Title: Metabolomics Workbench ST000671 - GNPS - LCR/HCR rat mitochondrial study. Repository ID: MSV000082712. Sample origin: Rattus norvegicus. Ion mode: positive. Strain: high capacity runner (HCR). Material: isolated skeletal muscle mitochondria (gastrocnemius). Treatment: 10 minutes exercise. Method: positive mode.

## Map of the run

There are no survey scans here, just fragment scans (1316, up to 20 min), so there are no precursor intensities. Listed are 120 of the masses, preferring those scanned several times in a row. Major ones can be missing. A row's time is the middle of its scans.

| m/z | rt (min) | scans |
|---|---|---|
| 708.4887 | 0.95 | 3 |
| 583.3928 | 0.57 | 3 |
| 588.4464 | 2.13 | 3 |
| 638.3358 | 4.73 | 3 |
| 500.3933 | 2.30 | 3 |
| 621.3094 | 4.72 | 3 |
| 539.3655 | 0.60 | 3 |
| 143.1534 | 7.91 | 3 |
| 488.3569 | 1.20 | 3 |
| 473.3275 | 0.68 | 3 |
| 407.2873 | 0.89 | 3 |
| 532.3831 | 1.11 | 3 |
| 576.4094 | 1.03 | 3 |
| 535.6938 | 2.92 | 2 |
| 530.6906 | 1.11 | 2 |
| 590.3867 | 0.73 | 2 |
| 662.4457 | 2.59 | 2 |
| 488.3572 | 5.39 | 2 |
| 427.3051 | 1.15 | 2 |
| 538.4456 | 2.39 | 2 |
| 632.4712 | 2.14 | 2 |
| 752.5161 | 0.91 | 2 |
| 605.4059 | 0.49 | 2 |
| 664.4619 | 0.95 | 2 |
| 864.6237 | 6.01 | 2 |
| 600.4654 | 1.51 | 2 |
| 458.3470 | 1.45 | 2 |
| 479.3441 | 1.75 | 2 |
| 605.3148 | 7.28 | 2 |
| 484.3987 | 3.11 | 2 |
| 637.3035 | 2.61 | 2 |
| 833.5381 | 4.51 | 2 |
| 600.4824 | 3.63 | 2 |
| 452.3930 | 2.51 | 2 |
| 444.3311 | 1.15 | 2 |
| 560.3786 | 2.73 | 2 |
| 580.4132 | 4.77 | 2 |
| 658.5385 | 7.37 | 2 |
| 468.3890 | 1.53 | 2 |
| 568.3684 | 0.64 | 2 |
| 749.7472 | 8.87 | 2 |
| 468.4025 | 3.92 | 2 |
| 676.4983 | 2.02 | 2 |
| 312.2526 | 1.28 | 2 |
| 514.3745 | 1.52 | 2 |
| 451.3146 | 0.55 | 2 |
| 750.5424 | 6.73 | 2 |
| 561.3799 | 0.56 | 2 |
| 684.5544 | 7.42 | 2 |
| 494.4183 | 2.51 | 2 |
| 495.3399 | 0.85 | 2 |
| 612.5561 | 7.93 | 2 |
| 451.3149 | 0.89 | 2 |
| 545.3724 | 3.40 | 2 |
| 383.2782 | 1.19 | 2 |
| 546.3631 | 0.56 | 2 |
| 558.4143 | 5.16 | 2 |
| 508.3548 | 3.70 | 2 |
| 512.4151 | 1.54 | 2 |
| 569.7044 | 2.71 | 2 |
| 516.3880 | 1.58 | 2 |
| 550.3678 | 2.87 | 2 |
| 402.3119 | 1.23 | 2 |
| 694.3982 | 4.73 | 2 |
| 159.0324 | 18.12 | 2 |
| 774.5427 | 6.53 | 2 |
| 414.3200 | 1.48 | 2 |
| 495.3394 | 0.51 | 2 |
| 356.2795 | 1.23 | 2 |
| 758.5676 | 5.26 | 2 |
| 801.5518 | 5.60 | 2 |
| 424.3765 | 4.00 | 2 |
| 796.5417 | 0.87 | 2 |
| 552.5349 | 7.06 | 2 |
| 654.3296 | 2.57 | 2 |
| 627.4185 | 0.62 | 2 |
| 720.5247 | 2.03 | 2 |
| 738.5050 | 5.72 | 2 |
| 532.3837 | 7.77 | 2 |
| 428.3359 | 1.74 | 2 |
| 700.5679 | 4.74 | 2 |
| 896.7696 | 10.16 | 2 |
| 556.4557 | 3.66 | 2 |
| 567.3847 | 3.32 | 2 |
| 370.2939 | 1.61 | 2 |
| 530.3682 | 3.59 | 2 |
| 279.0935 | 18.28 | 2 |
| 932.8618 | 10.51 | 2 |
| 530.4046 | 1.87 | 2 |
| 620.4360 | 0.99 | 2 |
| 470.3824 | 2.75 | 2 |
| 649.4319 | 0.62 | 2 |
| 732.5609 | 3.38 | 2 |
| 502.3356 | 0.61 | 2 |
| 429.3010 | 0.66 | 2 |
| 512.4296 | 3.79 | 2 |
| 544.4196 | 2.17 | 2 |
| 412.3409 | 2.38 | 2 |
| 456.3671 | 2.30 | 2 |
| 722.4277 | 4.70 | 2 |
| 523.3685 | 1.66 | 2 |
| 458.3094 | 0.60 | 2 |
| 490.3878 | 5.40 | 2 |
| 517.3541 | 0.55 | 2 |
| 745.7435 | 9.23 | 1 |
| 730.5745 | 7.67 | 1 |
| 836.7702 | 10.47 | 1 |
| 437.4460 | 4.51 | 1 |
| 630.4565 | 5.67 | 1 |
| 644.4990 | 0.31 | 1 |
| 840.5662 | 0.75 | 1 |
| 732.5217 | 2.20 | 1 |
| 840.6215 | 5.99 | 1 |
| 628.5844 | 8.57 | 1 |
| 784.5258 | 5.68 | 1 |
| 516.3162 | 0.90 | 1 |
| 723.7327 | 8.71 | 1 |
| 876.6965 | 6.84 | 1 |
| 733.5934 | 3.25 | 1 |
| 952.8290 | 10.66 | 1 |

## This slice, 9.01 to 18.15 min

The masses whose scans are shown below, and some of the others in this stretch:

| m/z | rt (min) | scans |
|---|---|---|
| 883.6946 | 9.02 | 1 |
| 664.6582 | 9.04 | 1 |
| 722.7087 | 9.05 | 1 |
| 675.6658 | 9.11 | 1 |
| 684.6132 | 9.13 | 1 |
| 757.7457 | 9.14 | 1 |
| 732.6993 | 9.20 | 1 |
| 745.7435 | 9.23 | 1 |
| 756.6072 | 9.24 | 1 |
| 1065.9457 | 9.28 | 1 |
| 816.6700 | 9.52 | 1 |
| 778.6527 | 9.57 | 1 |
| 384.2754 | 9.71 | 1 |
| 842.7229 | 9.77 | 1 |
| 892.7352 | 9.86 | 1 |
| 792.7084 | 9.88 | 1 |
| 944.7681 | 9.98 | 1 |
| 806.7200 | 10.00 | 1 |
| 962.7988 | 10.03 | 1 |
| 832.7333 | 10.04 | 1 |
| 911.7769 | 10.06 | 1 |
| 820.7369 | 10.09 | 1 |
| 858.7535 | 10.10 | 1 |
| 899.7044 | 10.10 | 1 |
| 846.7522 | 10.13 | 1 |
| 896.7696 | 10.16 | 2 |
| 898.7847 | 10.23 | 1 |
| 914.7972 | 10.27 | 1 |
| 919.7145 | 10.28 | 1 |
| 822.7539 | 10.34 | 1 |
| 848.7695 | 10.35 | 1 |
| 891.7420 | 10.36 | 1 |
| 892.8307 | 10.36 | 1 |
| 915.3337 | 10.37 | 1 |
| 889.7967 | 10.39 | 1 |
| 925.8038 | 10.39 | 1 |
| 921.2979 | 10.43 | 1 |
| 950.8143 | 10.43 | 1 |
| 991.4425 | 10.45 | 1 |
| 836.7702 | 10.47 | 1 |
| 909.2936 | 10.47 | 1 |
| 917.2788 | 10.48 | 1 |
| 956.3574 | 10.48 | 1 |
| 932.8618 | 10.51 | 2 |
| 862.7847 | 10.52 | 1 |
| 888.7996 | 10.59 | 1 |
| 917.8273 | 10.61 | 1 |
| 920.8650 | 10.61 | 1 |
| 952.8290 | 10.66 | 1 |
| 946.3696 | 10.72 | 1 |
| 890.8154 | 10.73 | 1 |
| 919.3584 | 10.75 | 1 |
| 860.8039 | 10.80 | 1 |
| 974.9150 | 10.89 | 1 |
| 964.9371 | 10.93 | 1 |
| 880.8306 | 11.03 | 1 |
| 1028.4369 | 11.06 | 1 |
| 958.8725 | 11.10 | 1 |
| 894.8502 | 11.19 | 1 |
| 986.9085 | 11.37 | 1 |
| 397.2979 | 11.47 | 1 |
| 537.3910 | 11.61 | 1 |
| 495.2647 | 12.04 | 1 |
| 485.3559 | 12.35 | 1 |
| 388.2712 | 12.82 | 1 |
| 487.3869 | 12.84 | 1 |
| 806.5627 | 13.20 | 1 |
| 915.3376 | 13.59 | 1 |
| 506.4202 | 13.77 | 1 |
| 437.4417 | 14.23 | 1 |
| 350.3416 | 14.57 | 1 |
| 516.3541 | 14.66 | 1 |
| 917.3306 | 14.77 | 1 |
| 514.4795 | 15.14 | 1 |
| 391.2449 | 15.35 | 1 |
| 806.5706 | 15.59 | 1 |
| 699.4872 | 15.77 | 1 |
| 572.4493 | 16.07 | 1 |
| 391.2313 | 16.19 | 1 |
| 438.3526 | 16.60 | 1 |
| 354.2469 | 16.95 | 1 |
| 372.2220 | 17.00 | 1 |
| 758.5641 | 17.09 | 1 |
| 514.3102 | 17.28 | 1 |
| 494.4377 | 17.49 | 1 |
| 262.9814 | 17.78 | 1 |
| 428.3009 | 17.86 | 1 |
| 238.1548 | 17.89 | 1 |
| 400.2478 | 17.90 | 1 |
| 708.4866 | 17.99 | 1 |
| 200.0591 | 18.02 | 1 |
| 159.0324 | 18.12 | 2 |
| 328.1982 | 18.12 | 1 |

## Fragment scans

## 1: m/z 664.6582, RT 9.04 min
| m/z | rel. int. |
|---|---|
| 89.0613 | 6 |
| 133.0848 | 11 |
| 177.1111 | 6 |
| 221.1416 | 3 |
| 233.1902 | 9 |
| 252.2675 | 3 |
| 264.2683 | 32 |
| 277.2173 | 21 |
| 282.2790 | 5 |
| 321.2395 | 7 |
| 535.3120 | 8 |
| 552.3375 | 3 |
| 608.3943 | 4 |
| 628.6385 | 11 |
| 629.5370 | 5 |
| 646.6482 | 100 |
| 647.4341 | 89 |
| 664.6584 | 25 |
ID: Cer 18:1;O2/25:0, C43H85NO3, [M+H]+; ceramide by its class-specific fragments.

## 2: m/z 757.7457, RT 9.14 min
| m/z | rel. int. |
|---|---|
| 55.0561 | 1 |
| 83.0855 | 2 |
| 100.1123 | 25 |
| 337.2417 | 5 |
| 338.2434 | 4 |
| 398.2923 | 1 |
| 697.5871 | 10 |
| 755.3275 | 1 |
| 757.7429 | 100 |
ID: Low-mass fragments fit 100.1123 C6H14N+, 83.0855 C6H11+.

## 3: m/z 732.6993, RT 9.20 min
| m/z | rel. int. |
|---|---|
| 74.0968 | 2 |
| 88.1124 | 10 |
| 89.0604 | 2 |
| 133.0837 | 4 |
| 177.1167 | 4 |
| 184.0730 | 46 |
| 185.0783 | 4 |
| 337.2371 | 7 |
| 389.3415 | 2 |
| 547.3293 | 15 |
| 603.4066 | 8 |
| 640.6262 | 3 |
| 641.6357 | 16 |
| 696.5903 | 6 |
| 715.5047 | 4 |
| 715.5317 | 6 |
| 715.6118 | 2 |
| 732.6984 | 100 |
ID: Neutral losses: C3H9NO2 to 641.6357. Low-mass fragments fit 88.1124 C5H14N+, 74.0968 C4H12N+.

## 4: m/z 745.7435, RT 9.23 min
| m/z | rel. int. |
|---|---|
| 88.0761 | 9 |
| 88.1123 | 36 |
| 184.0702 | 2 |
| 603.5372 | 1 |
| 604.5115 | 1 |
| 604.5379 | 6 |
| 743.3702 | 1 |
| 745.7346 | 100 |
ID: Low-mass fragments fit 88.1123 C5H14N+, 88.0761 C4H10NO+.

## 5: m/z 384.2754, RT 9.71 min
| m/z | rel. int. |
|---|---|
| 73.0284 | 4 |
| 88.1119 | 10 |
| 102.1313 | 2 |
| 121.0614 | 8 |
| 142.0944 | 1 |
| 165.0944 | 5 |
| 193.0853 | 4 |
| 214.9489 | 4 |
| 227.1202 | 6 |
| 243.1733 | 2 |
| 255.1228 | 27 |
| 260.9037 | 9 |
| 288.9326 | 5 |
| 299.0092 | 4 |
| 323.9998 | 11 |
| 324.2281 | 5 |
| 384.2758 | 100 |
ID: Low-mass fragments fit 88.1119 C5H14N+, 73.0284 C3H5O2+.

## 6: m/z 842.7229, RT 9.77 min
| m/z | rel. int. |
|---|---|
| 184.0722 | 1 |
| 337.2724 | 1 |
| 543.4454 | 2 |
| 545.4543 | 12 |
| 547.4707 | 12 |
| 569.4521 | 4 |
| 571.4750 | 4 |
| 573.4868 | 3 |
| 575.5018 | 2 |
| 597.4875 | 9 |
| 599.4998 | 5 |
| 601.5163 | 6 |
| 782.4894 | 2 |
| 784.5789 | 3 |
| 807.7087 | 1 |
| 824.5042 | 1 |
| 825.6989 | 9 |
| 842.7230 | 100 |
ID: triacylglycerol; TG 50:5; C53H92O6; [M+NH4]+. Sum composition; the individual chains are not resolved.

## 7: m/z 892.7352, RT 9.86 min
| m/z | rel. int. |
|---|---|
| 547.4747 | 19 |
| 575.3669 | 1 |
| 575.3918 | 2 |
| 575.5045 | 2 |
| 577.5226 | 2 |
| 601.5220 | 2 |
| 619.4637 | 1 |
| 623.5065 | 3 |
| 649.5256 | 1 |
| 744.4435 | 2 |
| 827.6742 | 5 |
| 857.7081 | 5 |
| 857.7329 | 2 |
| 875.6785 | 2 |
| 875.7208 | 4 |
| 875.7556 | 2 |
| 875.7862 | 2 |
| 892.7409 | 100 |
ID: Ion formula probably C57H98NO6+.

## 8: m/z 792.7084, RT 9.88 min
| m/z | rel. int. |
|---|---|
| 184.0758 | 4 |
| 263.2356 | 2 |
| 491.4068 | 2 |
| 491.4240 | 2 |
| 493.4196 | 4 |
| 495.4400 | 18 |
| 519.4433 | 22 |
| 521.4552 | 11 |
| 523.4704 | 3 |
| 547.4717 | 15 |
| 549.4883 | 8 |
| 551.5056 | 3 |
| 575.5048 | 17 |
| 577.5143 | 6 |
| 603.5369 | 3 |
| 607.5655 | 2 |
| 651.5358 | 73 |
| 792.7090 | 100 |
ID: Lipid: TG 46:2 (C49H90O6, [M+NH4]+).

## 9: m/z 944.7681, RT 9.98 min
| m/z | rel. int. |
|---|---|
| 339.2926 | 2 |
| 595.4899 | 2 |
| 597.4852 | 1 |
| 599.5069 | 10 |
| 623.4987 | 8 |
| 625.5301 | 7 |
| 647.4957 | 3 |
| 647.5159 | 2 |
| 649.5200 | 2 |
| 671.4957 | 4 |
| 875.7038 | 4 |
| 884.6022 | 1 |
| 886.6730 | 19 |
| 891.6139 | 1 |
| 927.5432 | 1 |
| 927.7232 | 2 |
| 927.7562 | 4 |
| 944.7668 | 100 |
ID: Ion formula C61H102NO6+; adduct and structure open.

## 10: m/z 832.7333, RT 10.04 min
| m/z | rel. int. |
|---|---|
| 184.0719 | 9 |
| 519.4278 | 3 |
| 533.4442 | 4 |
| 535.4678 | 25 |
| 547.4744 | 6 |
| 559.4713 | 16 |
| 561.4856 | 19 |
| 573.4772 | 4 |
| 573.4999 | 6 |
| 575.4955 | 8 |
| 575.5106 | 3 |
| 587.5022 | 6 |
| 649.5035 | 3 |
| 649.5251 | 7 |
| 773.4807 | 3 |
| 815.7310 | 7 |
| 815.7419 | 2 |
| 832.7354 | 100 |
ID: Peaks explained: 587.5022 C38H67O4+, 561.4856 C36H65O4+, 559.4713 C36H63O4+. Precursor ion composition C52H98NO6+; no structure assigned.

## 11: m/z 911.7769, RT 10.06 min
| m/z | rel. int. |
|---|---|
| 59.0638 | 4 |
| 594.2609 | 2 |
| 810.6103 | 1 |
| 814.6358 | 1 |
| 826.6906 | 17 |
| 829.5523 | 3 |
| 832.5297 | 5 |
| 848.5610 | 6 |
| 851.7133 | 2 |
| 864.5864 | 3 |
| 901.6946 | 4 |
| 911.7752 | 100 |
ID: Ion formula probably C57H103N2O6+. This ion alone may not settle the call.

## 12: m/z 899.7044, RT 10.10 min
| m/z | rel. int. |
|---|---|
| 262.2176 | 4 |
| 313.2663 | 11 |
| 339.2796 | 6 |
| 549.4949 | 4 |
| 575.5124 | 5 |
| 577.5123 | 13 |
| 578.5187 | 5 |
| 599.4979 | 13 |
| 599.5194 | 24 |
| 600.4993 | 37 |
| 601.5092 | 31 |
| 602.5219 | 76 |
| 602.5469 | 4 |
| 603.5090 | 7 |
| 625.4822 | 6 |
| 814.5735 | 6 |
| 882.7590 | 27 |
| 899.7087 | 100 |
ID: Ion formula probably C57H96NaO6+. This ion alone may not settle the call.

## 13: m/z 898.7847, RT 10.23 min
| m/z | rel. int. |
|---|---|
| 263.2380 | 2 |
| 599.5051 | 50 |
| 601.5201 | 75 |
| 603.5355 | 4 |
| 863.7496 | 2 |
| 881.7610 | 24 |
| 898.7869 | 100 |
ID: [M+NH4]+ of TG 54:5, C57H100O6 (rule-based lipid annotation).

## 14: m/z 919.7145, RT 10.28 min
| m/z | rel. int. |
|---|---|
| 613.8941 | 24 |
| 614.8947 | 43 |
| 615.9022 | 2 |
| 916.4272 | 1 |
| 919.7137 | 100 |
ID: Appears at about the same time as scan 13, and the two masses fit one molecule, C57H100O6, as [M+NH4]+ there and [M+K]+ here. That would make the ion C57H100KO6+.

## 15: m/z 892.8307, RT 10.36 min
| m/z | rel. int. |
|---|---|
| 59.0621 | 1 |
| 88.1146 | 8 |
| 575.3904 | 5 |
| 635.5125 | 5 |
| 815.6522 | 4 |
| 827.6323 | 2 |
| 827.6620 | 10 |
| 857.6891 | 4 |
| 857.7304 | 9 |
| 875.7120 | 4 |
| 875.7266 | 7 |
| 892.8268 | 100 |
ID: Ion formula C56H110NO6+; adduct and structure open. A better scan would help confirm this.

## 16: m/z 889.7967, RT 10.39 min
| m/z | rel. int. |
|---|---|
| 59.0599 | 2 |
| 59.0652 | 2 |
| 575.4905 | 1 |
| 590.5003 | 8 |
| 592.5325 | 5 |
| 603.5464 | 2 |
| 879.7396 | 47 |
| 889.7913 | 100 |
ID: Ion formula C55H105N2O6+; adduct and structure open. This ion alone may not settle the call.

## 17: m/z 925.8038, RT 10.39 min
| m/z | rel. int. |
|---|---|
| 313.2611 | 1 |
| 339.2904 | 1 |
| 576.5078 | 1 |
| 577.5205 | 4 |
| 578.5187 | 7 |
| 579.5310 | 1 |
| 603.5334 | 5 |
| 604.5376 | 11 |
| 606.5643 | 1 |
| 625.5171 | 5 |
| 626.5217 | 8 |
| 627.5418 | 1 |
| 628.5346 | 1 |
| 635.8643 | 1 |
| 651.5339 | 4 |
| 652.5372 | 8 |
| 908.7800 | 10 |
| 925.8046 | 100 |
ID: Ion formula C59H106NO6+; adduct and structure open. The selected precursor is its M+1 isotope peak.

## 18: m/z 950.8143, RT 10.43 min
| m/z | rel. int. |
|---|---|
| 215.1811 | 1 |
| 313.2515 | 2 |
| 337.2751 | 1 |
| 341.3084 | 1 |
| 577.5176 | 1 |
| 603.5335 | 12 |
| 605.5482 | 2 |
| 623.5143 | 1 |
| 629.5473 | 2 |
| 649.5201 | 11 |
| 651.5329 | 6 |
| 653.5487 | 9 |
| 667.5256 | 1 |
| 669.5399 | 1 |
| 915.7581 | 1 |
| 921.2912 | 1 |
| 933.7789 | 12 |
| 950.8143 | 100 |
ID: Assigned ions: 653.5487 C43H73O4+, 649.5201 C43H69O4+, 603.5335 C39H71O4+. Ion formula C61H108NO6+; adduct and structure open. Likely class: Glycerolipids.

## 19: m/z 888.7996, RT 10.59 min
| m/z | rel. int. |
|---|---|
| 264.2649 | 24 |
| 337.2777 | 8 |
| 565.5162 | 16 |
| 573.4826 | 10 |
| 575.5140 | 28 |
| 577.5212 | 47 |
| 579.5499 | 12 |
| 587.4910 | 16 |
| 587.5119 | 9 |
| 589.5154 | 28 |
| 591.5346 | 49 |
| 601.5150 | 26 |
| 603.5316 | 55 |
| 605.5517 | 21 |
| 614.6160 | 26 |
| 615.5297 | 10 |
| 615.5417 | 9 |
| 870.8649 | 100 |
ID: Fragment formulas: 603.5316 C39H71O4+, 591.5346 C38H71O4+, 589.5154 C38H69O4+, 577.5212 C37H69O4+. Ion formula C56H106NO6+; adduct and structure open. Likely class: Glycerolipids.

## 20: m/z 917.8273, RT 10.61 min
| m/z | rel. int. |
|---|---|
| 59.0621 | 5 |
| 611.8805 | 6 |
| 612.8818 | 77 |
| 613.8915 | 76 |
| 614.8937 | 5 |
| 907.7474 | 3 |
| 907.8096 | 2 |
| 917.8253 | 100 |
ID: Ion formula C57H109N2O6+; adduct and structure open. This ion alone may not settle the call.

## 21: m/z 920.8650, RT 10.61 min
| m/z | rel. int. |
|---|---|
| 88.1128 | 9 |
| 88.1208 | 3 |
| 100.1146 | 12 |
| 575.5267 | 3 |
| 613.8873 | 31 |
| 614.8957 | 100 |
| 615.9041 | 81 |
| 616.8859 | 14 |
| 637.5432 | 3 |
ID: Ion formula probably C58H114NO6+. A better scan would help confirm this.

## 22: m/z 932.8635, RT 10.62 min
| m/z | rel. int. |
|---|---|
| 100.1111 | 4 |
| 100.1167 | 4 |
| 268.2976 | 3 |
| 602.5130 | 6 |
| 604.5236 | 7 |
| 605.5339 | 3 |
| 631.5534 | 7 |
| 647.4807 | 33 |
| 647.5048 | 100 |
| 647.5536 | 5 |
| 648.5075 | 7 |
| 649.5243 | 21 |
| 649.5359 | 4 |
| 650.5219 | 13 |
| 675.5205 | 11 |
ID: Ion formula probably C59H114NO6+.

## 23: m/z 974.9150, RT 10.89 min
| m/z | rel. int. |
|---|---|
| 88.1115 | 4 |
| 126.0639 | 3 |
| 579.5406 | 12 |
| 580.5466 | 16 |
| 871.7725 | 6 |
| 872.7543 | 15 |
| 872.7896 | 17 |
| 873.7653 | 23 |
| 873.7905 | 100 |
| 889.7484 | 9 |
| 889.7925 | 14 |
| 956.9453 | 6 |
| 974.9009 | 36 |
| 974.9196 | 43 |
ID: Ion formula probably C62H120NO6+.

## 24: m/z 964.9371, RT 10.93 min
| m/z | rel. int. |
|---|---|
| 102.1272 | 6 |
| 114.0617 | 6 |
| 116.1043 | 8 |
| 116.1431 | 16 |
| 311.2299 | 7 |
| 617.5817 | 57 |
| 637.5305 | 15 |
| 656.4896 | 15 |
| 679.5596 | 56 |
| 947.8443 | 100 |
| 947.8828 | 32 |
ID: Low-mass fragments fit 116.1431 C7H18N+, 102.1272 C6H16N+.

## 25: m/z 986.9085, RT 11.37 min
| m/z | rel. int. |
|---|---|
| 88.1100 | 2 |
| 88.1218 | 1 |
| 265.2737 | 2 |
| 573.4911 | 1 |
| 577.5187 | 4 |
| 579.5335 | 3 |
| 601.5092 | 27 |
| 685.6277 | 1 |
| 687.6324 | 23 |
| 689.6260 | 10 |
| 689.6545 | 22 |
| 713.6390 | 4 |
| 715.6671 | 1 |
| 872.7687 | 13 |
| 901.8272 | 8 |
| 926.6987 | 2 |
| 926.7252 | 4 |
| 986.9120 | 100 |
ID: Ion formula C63H120NO6+; adduct and structure open.

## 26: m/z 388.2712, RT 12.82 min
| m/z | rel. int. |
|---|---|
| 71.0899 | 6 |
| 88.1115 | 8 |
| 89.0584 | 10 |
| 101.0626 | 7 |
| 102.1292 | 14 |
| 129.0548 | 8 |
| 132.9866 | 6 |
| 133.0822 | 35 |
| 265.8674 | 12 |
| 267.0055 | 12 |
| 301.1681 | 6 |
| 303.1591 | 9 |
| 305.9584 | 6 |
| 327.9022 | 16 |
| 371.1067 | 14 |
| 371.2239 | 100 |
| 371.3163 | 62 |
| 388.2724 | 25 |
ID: Low-mass fragments fit 129.0548 C6H9O3+, 88.1115 C5H14N+.

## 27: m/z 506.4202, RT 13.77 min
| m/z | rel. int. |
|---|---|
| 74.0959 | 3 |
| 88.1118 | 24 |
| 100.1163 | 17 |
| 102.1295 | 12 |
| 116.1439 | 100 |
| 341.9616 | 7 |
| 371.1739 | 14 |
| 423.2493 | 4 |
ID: Tentative formulas, best first: C31H56NO4+, score 0.61. If right, neutral C31H55NO4, [M+H]+. Low-mass fragments fit 116.1439 C7H18N+, 88.1118 C5H14N+.

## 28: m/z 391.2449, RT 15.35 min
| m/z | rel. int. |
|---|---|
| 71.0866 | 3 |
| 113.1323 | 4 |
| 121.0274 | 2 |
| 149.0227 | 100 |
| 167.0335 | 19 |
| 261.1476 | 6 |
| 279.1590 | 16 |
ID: Tentative formulas, best first: C21H36NaO5+, score 0.10.

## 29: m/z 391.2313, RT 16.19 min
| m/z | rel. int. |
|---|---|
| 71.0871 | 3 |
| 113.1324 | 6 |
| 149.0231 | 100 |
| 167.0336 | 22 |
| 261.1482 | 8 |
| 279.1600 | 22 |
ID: Ion formula probably C19H35O8+. This spectrum alone may not be enough to confirm it.

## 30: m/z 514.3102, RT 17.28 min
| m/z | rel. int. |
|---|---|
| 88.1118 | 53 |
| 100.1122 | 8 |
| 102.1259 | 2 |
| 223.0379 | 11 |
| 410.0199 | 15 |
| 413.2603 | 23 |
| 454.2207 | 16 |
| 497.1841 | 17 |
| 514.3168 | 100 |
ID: Low-mass fragments fit 100.1122 C6H14N+, 88.1118 C5H14N+.

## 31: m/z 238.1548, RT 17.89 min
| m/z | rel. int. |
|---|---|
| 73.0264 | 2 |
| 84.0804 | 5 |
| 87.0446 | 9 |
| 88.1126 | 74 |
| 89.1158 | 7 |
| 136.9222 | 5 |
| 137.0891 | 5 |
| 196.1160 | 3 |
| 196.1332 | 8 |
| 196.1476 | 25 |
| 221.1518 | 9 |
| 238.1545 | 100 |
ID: Low-mass fragments fit 88.1126 C5H14N+, 87.0446 C4H7O2+, 84.0804 C5H10N+.

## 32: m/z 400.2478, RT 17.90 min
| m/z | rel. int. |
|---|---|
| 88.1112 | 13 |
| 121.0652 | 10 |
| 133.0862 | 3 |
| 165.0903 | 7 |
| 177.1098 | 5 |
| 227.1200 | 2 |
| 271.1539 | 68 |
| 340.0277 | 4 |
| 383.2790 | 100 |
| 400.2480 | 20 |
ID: Low-mass fragments fit 121.0652 C8H9O+, 88.1112 C5H14N+.

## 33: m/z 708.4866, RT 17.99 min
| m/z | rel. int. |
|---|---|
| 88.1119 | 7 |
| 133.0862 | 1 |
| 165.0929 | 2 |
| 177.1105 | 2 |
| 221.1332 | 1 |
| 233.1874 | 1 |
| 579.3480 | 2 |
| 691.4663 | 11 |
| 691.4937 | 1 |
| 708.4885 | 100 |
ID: Low-mass fragments fit 133.0862 C6H13O3+, 88.1119 C5H14N+.

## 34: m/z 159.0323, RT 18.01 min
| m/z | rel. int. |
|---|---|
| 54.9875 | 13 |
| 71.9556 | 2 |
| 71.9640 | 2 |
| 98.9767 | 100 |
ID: Likely inorganic or metal-containing ion.

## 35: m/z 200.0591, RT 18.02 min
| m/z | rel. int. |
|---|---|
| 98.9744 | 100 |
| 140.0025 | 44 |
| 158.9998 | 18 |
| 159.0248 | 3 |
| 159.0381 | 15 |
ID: Reads as calcium adduct ion (CaC7H14NO3+).

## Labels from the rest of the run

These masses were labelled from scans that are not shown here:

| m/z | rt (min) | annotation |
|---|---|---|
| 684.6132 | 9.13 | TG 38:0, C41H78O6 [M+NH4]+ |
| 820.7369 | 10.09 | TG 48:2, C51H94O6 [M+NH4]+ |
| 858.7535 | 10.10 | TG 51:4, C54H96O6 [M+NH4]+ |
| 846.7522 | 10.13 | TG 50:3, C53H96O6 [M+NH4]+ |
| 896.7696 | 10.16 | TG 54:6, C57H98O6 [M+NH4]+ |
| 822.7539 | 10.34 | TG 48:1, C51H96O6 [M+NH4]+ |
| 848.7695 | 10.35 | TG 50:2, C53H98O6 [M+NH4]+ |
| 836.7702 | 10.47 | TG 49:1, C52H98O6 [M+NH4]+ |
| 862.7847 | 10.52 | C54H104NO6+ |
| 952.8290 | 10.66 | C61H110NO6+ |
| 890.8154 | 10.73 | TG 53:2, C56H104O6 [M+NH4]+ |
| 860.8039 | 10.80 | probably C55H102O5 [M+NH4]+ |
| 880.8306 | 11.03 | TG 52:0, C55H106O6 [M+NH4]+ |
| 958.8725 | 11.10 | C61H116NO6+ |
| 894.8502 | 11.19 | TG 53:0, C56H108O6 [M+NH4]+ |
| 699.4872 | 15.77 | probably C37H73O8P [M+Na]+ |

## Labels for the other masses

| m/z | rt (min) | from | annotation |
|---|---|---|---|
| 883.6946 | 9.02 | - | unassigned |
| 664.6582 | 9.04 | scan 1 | Cer 18:1;O2/25:0, C43H85NO3 [M+H]+ |
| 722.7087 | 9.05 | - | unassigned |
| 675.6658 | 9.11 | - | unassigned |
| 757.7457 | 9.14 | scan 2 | unassigned |
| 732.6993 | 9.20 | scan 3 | unassigned |
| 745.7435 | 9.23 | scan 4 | unassigned |
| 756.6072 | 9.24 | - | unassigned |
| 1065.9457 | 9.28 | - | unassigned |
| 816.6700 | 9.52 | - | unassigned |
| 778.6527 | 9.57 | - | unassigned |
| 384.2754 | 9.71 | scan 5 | unassigned |
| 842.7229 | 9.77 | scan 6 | TG 50:5, C53H92O6 [M+NH4]+ |
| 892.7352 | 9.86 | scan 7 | tentatively C57H98NO6+ |
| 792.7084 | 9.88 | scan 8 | TG 46:2, C49H90O6 [M+NH4]+ |
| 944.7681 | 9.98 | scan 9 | probably C61H102NO6+ |
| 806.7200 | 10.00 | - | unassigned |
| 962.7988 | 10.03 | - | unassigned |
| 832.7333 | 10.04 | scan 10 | C52H98NO6+ |
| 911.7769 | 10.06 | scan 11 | tentatively C57H103N2O6+ |
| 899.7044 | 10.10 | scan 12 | tentatively C57H96NaO6+ |
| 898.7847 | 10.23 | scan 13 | TG 54:5, C57H100O6 [M+NH4]+ |
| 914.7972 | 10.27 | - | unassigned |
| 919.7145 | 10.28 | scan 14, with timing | probably [M+K]+ of the molecule that gives 898.7847 (TG 54:5) |
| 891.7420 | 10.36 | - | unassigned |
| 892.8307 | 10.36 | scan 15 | probably C56H110NO6+ |
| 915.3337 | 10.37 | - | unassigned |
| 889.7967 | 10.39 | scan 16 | probably C55H105N2O6+ |
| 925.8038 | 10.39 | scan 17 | perhaps an isotope peak of C59H106NO6+ |
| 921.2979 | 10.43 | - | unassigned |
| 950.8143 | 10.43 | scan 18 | C61H108NO6+ |
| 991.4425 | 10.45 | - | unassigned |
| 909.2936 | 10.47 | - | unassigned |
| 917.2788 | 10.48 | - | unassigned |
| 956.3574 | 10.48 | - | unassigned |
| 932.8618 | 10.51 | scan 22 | tentatively C59H114NO6+ |
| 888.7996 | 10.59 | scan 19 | C56H106NO6+ |
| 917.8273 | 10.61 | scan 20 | probably C57H109N2O6+ |
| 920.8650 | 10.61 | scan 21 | tentatively C58H114NO6+ |
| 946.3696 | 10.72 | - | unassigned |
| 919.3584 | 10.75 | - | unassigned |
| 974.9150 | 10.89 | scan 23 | tentatively C62H120NO6+ |
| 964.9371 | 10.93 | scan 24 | unassigned |
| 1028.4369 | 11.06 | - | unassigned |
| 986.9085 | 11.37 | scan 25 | probably C63H120NO6+ |
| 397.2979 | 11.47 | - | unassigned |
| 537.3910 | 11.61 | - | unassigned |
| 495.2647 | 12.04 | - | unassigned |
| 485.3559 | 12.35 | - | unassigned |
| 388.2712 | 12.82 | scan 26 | unassigned |
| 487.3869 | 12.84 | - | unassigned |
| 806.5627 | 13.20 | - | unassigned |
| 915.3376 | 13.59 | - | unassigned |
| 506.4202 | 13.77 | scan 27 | unassigned |
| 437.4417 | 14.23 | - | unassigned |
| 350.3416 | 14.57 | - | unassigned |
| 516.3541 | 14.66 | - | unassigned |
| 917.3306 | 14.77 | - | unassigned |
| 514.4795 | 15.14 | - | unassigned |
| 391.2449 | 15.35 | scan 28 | unassigned |
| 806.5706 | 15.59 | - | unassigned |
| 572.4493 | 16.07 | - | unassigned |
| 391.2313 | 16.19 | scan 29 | tentatively C19H35O8+ |
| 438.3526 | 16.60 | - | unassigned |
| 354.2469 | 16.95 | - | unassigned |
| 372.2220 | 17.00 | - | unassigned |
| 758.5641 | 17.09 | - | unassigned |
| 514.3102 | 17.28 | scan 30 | unassigned |
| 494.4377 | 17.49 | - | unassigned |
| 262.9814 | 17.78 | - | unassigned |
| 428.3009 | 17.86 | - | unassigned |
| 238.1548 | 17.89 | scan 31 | unassigned |
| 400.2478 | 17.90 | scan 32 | unassigned |
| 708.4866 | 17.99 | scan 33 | unassigned |
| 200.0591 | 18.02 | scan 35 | probably a calcium adduct ion |
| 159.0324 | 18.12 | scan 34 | probably an inorganic or metal-containing ion |
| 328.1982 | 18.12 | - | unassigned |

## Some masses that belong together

- At 10.23 min, 2 masses probably come from one molecule, TG 54:5 (C57H100O6): 898.7847 [M+NH4]+ and 919.7145 [M+K]+.